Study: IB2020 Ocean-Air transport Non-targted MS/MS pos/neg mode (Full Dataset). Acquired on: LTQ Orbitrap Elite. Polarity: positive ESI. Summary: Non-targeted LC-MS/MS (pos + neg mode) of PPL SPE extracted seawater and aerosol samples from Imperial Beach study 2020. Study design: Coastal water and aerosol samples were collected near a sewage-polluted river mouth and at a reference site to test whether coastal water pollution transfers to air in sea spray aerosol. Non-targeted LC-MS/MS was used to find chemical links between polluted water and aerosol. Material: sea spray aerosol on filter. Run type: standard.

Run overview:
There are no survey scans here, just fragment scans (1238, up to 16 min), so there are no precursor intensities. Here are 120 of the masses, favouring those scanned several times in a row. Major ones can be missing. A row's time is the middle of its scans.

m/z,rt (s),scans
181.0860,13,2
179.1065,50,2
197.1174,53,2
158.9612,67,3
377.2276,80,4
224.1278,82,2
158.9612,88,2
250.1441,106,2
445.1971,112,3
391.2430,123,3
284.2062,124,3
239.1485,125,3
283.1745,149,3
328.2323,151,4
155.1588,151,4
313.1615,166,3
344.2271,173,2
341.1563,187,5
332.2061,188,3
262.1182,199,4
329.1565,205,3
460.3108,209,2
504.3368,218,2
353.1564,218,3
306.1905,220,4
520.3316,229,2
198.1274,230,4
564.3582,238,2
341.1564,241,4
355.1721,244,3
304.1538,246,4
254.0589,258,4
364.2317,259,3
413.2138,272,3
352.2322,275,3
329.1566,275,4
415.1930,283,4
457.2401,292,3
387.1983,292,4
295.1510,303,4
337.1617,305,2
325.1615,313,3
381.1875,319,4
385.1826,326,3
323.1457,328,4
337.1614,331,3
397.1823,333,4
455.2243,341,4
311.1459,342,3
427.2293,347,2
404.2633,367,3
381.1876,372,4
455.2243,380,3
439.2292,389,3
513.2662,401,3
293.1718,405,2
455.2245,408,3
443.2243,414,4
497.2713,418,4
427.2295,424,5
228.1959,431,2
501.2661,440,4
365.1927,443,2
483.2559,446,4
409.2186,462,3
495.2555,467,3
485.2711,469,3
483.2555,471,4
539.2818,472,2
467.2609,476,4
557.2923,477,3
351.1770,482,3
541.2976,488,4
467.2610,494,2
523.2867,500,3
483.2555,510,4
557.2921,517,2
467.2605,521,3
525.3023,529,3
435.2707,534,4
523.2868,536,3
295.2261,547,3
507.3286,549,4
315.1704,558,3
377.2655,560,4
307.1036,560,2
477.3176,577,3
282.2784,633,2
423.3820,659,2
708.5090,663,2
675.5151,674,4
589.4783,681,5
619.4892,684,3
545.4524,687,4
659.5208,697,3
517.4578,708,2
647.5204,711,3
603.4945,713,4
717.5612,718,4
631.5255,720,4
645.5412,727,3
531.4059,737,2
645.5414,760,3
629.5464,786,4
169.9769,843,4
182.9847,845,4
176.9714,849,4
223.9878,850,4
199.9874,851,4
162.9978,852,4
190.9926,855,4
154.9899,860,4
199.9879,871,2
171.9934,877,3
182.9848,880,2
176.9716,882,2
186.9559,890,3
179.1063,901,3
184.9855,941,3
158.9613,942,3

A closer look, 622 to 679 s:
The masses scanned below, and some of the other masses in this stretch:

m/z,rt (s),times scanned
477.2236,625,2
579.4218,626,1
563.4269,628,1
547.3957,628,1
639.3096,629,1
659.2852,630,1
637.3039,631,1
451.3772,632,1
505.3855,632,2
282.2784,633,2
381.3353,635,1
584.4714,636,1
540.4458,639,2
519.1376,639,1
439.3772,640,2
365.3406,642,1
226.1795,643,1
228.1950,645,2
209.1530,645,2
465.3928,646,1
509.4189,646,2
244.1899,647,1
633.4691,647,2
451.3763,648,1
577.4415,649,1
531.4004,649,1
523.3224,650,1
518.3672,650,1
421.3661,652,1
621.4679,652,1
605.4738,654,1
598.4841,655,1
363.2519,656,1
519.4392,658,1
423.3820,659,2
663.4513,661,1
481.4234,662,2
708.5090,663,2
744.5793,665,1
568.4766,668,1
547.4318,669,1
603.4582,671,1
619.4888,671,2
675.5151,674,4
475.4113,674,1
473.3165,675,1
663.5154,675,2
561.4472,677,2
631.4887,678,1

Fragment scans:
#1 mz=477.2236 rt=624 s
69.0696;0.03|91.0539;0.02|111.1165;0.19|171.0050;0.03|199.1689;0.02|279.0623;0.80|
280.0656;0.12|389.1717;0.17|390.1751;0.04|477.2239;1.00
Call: Tentatively CC(C)C(=O)OCC(C)(C)C(OC(=O)c1ccccc1C(=O)OCc1ccccc1)C(C)C or a related isomer (C27H34O6, [M+Na]+). Likely class: Benzene and substituted derivatives.
Peak assignments:
- 477.2239 precursor
- 389.1717 C23H26NaO4+
- 279.0623 C15H12NaO4+
- 111.1165 C8H15+
- 69.0696 C5H9+

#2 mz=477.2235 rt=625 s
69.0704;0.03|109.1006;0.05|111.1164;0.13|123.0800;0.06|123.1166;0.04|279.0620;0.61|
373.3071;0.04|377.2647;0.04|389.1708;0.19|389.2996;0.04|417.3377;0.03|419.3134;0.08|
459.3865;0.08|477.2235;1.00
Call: Ion formula probably C27H34NaO6+.
Peak assignments:
- 477.2235 precursor
- 389.1708 C23H26NaO4+
- 279.0620 C15H12NaO4+
- 123.1166 C9H15+
- 123.0800 C8H11O+
- 111.1164 C8H15+
- 109.1006 C8H13+
- 69.0704 C5H9+
Candidates for C27H34O6 [M+Na]+, with the chance of each:
- 0.26 CC(C)C(=O)OCC(C)(C)C(OC(=O)c1ccccc1C(=O)OCc1ccccc1)C(C)C
- 0.74 something else

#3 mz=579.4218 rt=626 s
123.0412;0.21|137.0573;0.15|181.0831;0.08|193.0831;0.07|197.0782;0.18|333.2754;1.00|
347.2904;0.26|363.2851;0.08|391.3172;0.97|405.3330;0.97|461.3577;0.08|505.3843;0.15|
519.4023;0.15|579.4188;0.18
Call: Ranked ion formulas (unconfirmed): C32H60NaO7+, score 0.24.

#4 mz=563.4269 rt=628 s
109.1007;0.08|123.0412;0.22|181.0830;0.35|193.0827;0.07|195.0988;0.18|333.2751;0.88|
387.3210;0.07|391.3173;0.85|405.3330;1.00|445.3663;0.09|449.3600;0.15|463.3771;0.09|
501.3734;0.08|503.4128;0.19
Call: Small ions: 109.1007 C8H13+. Ranked ion formulas (unconfirmed): C32H60NaO6+, score 0.14.

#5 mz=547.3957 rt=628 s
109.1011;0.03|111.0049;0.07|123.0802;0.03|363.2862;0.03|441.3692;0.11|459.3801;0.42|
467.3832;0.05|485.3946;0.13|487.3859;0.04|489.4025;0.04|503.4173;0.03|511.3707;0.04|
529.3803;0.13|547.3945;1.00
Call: Likely formula C31H56O6 ([M+Na]+, ion C31H56NaO6+).
Peak assignments:
- 547.3945 precursor
- 485.3946 C30H54NaO3+
- 467.3832 C30H52NaO2+
- 441.3692 C28H50NaO2+
- 363.2862 C21H40NaO3+
- 123.0802 C8H11O+
- 111.0049 C3H4NaO3+
- 109.1011 C8H13+

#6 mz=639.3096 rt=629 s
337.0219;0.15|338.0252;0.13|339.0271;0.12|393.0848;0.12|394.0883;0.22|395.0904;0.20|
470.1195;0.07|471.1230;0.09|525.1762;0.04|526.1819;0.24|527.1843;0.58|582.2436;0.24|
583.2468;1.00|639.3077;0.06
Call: Ion formula probably C33H51O8P2+. The selected precursor is its M+2 isotope peak.

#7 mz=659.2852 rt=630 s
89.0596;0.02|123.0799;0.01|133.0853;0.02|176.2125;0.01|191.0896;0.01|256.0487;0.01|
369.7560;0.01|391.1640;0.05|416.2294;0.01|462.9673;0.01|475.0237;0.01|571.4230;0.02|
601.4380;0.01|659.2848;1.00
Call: Ion formula probably C33H50NaO8P2+. Another ion of the same compound would help confirm this.

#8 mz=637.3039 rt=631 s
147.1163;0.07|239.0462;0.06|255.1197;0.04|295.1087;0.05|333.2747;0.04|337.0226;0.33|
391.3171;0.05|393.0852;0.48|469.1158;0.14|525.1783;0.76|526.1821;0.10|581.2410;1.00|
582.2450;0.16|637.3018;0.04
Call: Ion formula probably C33H51O8P2+.
Peak assignments:
- 637.3018 precursor
- 581.2410 C29H43O8P2+
- 525.1783 C25H35O8P2+
- 469.1158 C21H27O8P2+
- 393.0852 C15H23O8P2+
- 337.0226 C11H15O8P2+
- 295.1087 C15H20O4P+
- 239.0462 C11H12O4P+
- 147.1163 C11H15+
Candidates for C33H50O8P2 [M+H]+, with the chance of each:
- 0.47 CC(C)(C)c1ccc(OP2(=O)OCC3(CO2)COP(=O)(Oc2ccc(C(C)(C)C)cc2C(C)(C)C)OC3)c(C(C)(C)C)c1
- 0.53 something else

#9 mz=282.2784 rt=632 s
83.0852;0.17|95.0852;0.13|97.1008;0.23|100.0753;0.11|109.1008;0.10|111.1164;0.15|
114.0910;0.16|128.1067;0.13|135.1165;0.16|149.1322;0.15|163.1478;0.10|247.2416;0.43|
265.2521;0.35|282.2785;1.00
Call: A weak lead: FA 18:1 amide, C18H35NO, [M+H]+.
Peak assignments:
- 282.2785 precursor
- 265.2521 C18H33O+
- 247.2416 C18H31+
- 149.1322 C11H17+
- 135.1165 C10H15+
- 128.1067 C7H14NO+
- 114.0910 C6H12NO+
- 111.1164 C8H15+
- 109.1008 C8H13+
- 100.0753 C5H10NO+
- 97.1008 C7H13+
- 95.0852 C7H11+
- 83.0852 C6H11+

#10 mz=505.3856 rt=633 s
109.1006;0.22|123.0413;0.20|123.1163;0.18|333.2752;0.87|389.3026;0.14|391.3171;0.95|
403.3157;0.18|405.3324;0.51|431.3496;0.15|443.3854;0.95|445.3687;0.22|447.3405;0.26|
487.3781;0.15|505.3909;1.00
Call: Small ions: 123.1163 C9H15+, 109.1006 C8H13+.

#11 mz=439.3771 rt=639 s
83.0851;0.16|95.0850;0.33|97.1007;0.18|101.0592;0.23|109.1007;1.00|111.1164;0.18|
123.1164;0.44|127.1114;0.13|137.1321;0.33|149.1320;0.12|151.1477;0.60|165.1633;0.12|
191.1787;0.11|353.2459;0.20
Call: Likely formula C27H50O4 ([M+H]+, ion C27H51O4+).
Peak assignments:
- 191.1787 C14H23+
- 165.1633 C12H21+
- 151.1477 C11H19+
- 149.1320 C11H17+
- 137.1321 C10H17+
- 127.1114 C8H15O+
- 123.1164 C9H15+
- 111.1164 C8H15+
- 109.1007 C8H13+
- 101.0592 C5H9O2+
- 97.1007 C7H13+
- 95.0850 C7H11+
- 83.0851 C6H11+

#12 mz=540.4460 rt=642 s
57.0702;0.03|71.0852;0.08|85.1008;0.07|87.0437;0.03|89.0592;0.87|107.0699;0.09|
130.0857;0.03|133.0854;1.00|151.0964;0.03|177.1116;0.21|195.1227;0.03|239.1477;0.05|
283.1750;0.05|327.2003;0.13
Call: Tentatively CCCCCCCCCCCCCCOCCOCCOCCOCCOCCOCCOCCO or a related isomer (C28H58O8, [M+NH4]+). Likely class: Organooxygen compounds.
Peak assignments:
- 327.2003 C14H31O8+
- 283.1750 C12H27O7+
- 239.1477 C10H23O6+
- 107.0699 C4H11O3+
- 85.1008 C6H13+
- 71.0852 C5H11+

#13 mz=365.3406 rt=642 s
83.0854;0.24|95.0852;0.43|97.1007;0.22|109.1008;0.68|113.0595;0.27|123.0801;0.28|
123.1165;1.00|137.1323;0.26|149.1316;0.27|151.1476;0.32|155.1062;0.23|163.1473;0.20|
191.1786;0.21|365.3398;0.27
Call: Likely formula C24H44O2 ([M+H]+, ion C24H45O2+).
Peak assignments:
- 365.3398 precursor
- 191.1786 C14H23+
- 163.1473 C12H19+
- 155.1062 C9H15O2+
- 151.1476 C11H19+
- 149.1316 C11H17+
- 137.1323 C10H17+
- 123.1165 C9H15+
- 123.0801 C8H11O+
- 113.0595 C6H9O2+
- 109.1008 C8H13+
- 97.1007 C7H13+
- 95.0852 C7H11+
- 83.0854 C6H11+

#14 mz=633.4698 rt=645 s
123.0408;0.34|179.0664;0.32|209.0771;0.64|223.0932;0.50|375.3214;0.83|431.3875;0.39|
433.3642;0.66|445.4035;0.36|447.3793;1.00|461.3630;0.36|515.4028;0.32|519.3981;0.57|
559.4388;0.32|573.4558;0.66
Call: No annotation.

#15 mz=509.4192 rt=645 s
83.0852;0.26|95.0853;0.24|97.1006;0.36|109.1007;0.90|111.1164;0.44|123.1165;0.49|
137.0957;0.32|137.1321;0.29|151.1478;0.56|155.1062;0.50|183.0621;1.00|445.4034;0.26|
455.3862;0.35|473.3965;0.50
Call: Ion formula probably C31H57O5+.
Peak assignments:
- 473.3965 C31H53O3+
- 455.3862 C31H51O2+
- 445.4034 C30H53O2+
- 155.1062 C9H15O2+
- 151.1478 C11H19+
- 137.1321 C10H17+
- 137.0957 C9H13O+
- 123.1165 C9H15+
- 111.1164 C8H15+
- 109.1007 C8H13+
- 97.1006 C7H13+
- 95.0853 C7H11+
- 83.0852 C6H11+

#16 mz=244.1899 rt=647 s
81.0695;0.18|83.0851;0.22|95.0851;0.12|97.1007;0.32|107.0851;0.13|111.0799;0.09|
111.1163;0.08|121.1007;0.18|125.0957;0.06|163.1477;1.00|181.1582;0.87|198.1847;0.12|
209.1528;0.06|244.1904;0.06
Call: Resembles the [M+H]+ spectrum of Brassylic acid (O=C(O)CCCCCCCCCCCC(=O)O, m/z 245.1747); the precursor differs by +HN -O. Likely C13H25NO3, observed as [M+H]+. Likely change: O replaced by NH (such as acid to amide). The link is tentative.
Peak assignments:
- 244.1904 precursor
- 209.1528 C13H21O2+
- 198.1847 C12H24NO+
- 181.1582 C12H21O+
- 163.1477 C12H19+
- 125.0957 C8H13O+
- 121.1007 C9H13+
- 111.0799 C7H11O+
- 107.0851 C8H11+
- 97.1007 C7H13+
- 95.0851 C7H11+
- 83.0851 C6H11+
- 81.0695 C6H9+

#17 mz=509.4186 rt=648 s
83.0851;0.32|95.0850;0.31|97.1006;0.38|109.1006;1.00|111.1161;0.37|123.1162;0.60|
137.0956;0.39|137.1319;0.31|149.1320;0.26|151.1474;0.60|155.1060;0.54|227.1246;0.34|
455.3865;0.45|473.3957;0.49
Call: Ion formula probably C31H57O5+.
Peak assignments:
- 473.3957 C31H53O3+
- 455.3865 C31H51O2+
- 155.1060 C9H15O2+
- 151.1474 C11H19+
- 149.1320 C11H17+
- 137.1319 C10H17+
- 137.0956 C9H13O+
- 123.1162 C9H15+
- 111.1161 C8H15+
- 109.1006 C8H13+
- 97.1006 C7H13+
- 95.0850 C7H11+
- 83.0851 C6H11+

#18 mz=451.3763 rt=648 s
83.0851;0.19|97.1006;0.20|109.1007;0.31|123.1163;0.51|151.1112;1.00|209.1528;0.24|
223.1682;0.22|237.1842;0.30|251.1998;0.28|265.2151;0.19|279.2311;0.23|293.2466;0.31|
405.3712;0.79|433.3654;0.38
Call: Composition C28H51O4+; not identified further.
Peak assignments:
- 433.3654 C28H49O3+
- 405.3712 C27H49O2+
- 293.2466 C19H33O2+
- 279.2311 C18H31O2+
- 265.2151 C17H29O2+
- 251.1998 C16H27O2+
- 237.1842 C15H25O2+
- 223.1682 C14H23O2+
- 209.1528 C13H21O2+
- 151.1112 C10H15O+
- 123.1163 C9H15+
- 109.1007 C8H13+
- 97.1006 C7H13+
- 83.0851 C6H11+

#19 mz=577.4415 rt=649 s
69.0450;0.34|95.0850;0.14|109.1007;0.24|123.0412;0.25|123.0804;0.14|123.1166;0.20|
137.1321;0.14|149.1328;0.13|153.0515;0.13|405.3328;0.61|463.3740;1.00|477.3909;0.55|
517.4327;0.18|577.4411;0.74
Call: Ion formula probably C33H62NaO6+.
Peak assignments:
- 577.4411 precursor
- 463.3740 C27H52NaO4+
- 405.3328 C24H46NaO3+
- 153.0515 C6H10NaO3+
- 149.1328 C11H17+
- 137.1321 C10H17+
- 123.1166 C9H15+
- 123.0804 C8H11O+
- 109.1007 C8H13+
- 95.0850 C7H11+

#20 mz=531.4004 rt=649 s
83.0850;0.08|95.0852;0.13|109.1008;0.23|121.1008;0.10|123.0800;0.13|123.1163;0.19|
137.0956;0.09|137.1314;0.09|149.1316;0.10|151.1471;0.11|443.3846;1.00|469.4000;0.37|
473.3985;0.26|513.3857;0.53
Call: Small ions: 151.1471 C11H19+, 149.1316 C11H17+, 137.0956 C9H13O+, 123.1163 C9H15+, 123.0800 C8H11O+, 121.1008 C9H13+, 109.1008 C8H13+, 95.0852 C7H11+, 83.0850 C6H11+.

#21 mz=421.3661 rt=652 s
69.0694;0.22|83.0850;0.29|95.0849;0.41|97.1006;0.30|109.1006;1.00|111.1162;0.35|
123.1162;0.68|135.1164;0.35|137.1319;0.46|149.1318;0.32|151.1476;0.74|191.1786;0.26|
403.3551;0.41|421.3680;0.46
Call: Composition C27H49O3+; not identified further.
Peak assignments:
- 421.3680 precursor
- 403.3551 C27H47O2+
- 191.1786 C14H23+
- 151.1476 C11H19+
- 149.1318 C11H17+
- 137.1319 C10H17+
- 135.1164 C10H15+
- 123.1162 C9H15+
- 111.1162 C8H15+
- 109.1006 C8H13+
- 97.1006 C7H13+
- 95.0849 C7H11+
- 83.0850 C6H11+
- 69.0694 C5H9+

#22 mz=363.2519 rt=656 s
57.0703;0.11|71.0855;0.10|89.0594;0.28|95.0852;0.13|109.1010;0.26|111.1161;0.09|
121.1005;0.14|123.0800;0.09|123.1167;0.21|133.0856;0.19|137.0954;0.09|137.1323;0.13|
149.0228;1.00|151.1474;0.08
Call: Likely formula C22H34O4 ([M+H]+, ion C22H35O4+). Likely class: Benzene and substituted derivatives.
Peak assignments:
- 151.1474 C11H19+
- 149.0228 C8H5O3+
- 137.1323 C10H17+
- 137.0954 C9H13O+
- 123.1167 C9H15+
- 123.0800 C8H11O+
- 121.1005 C9H13+
- 111.1161 C8H15+
- 109.1010 C8H13+
- 95.0852 C7H11+
- 71.0855 C5H11+
- 57.0703 C4H9+
Candidates for C22H34O4 [M+H]+, with the chance of each:
- 0.12 Diheptyl phthalate, CCCCCCCOC(=O)c1ccccc1C(=O)OCCCCCCC
- 0.04 2-(2,11-dimethyldodecan-4-yloxycarbonyl)benzoic acid, CC(C)CCCCCCC(CC(C)C)OC(=O)c1ccccc1C(=O)O
- 0.04 bis(3-ethylpentan-3-yl) benzene-1,2-dicarboxylate, CCC(CC)(CC)OC(=O)c1ccccc1C(=O)OC(CC)(CC)CC
- 0.03 2-tetradecoxycarbonylbenzoic acid, CCCCCCCCCCCCCCOC(=O)c1ccccc1C(=O)O
- 0.03 Hexyl octyl phthalate, CCCCCCCCOC(=O)c1ccccc1C(=O)OCCCCCC
- 0.74 something else

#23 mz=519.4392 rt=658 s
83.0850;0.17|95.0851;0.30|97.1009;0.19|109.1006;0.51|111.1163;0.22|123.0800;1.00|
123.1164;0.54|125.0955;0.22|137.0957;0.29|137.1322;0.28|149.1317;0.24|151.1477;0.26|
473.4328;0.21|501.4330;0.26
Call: Composition C33H59O4+; not identified further.
Peak assignments:
- 473.4328 C32H57O2+
- 151.1477 C11H19+
- 149.1317 C11H17+
- 137.1322 C10H17+
- 137.0957 C9H13O+
- 125.0955 C8H13O+
- 123.1164 C9H15+
- 123.0800 C8H11O+
- 111.1163 C8H15+
- 109.1006 C8H13+
- 97.1009 C7H13+
- 95.0851 C7H11+
- 83.0850 C6H11+

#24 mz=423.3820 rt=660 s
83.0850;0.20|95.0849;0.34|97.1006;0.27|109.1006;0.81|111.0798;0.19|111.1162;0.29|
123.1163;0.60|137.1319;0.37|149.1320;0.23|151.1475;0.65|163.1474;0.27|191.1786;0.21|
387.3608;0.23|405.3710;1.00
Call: Composition C27H51O3+; not identified further.
Peak assignments:
- 405.3710 C27H49O2+
- 387.3608 C27H47O+
- 191.1786 C14H23+
- 163.1474 C12H19+
- 151.1475 C11H19+
- 149.1320 C11H17+
- 137.1319 C10H17+
- 123.1163 C9H15+
- 111.1162 C8H15+
- 111.0798 C7H11O+
- 109.1006 C8H13+
- 97.1006 C7H13+
- 95.0849 C7H11+
- 83.0850 C6H11+

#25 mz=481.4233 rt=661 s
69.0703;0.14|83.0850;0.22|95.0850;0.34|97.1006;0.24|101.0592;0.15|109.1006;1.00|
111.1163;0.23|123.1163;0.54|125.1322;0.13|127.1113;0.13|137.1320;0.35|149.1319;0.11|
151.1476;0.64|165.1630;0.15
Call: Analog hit: Protopanaxatriol | CC(C)=CCCC(C)(O)C1CCC2(C)C1C(O)CC1C3(C)CCC(O)C(C)(C)C3C(O)CC12C | [M+H]+ | delta +4.0313 | +H4. Formula C30H56O4, [M+H]+. The formula is firmer than the structure.
Peak assignments:
- 165.1630 C12H21+
- 151.1476 C11H19+
- 149.1319 C11H17+
- 137.1320 C10H17+
- 125.1322 C9H17+
- 123.1163 C9H15+
- 111.1163 C8H15+
- 109.1006 C8H13+
- 97.1006 C7H13+
- 95.0850 C7H11+
- 83.0850 C6H11+
- 69.0703 C5H9+

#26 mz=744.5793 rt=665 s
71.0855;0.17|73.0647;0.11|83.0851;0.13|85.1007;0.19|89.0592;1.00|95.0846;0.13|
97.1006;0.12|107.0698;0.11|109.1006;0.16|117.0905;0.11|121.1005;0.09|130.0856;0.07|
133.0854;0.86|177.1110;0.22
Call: Likely formula C38H78O12 ([M+NH4]+, ion C38H82NO12+). Likely class: Organooxygen compounds.
Peak assignments:
- 177.1110 C8H17O4+
- 133.0854 C6H13O3+
- 121.1005 C9H13+
- 117.0905 C6H13O2+
- 109.1006 C8H13+
- 107.0698 C4H11O3+
- 97.1006 C7H13+
- 95.0846 C7H11+
- 89.0592 C4H9O2+
- 85.1007 C6H13+
- 83.0851 C6H11+
- 73.0647 C4H9O+
- 71.0855 C5H11+
Candidates for C38H78O12 [M+NH4]+, with the chance of each:
- 0.44 CCCCCCCCCCCCCCCCOCCOCCOCCOCCOCCOCCOCCOCCOCCOCCOCCO
- 0.56 something else

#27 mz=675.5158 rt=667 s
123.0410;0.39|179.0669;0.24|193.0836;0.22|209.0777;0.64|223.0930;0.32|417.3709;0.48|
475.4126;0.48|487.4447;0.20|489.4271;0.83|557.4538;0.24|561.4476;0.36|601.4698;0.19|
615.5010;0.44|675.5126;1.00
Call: No annotation.

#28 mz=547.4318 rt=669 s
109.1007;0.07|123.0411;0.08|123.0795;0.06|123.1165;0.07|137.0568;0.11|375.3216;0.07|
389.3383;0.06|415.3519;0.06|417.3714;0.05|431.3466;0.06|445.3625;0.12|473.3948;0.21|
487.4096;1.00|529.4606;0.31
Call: Mass differences fit C2H4O2 to 487.4096. Small ions: 123.1165 C9H15+, 123.0795 C8H11O+, 109.1007 C8H13+.

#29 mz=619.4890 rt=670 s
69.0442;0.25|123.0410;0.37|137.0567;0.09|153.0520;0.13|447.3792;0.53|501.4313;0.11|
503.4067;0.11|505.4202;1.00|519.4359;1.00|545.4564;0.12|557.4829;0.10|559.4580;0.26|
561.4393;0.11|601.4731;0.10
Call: Small ions: 69.0442 C3H5N2+.

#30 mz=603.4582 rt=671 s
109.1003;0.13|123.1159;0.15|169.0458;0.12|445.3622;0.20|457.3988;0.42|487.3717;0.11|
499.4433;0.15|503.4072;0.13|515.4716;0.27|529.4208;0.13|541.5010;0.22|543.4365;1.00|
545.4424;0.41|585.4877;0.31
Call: Mass differences fit C2H4O2 to 543.4365, C6H10O4 to 457.3988. Small ions: 123.1159 C9H15+, 109.1003 C8H13+.

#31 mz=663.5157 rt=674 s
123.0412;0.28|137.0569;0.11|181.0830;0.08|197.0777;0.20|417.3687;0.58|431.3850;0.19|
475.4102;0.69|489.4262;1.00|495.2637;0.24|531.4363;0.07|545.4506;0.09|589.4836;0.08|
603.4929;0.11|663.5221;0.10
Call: Mass differences fit C2H4O2 to 603.4929.

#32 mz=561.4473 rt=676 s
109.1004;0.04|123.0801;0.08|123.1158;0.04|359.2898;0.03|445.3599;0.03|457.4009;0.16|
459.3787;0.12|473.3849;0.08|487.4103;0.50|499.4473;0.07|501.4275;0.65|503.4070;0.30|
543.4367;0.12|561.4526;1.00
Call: Mass differences fit H2O to 543.4367. Small ions: 123.1158 C9H15+, 123.0801 C8H11O+, 109.1004 C8H13+. Ranked ion formulas (unconfirmed): C33H62NaO5+, score 0.23.

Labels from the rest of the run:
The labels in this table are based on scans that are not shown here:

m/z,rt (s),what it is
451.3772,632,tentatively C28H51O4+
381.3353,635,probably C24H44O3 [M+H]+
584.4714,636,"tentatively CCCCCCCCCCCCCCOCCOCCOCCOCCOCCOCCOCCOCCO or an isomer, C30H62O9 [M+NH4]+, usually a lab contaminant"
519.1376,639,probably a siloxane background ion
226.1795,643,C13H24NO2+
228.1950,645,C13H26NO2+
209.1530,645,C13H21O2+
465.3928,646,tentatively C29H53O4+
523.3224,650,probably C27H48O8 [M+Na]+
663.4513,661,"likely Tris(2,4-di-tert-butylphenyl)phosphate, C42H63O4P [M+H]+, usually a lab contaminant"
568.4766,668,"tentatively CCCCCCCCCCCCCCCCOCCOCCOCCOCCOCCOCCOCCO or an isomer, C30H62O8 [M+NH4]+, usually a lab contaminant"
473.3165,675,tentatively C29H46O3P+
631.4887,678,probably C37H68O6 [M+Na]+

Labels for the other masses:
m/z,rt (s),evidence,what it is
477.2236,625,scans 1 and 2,"tentatively CC(C)C(=O)OCC(C)(C)C(OC(=O)c1ccccc1C(=O)OCc1ccccc1)C(C)C or an isomer, C27H34O6 [M+Na]+, usually a lab contaminant"
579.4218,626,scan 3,not assigned
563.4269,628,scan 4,not assigned
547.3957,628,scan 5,probably C31H56O6 [M+Na]+
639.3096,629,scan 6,perhaps an isotope peak of C33H51O8P2+
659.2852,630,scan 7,tentatively C33H50NaO8P2+
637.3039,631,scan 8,tentatively C33H51O8P2+
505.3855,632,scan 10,not assigned
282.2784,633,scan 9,"tentatively FA 18:1 amide, C18H35NO [M+H]+, usually a lab contaminant"
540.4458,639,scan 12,"tentatively CCCCCCCCCCCCCCOCCOCCOCCOCCOCCOCCOCCO or an isomer, C28H58O8 [M+NH4]+, usually a lab contaminant"
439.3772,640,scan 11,probably C27H50O4 [M+H]+
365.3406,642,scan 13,probably C24H44O2 [M+H]+
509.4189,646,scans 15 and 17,tentatively C31H57O5+
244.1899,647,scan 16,probably C13H25NO3 [M+H]+
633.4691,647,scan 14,not assigned
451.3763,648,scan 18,C28H51O4+
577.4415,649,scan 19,tentatively C33H62NaO6+
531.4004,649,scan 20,not assigned
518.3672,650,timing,probably [M+NH4]+ of the molecule that gives 523.3224 (C27H48O8)
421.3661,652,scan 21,C27H49O3+
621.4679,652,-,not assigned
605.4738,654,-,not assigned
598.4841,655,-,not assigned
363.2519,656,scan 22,probably C22H34O4 [M+H]+
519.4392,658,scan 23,C33H59O4+
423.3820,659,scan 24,C27H51O3+
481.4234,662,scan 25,probably C30H56O4 [M+H]+
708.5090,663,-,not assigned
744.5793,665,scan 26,probably C38H78O12 [M+NH4]+
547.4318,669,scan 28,not assigned
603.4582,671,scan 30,not assigned
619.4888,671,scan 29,not assigned
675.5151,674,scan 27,not assigned
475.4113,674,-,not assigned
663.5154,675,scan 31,not assigned
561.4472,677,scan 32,not assigned

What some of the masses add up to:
- At 650 s, 2 masses probably come from one molecule, C27H48O8: 523.3224 [M+Na]+ and 518.3672 [M+NH4]+.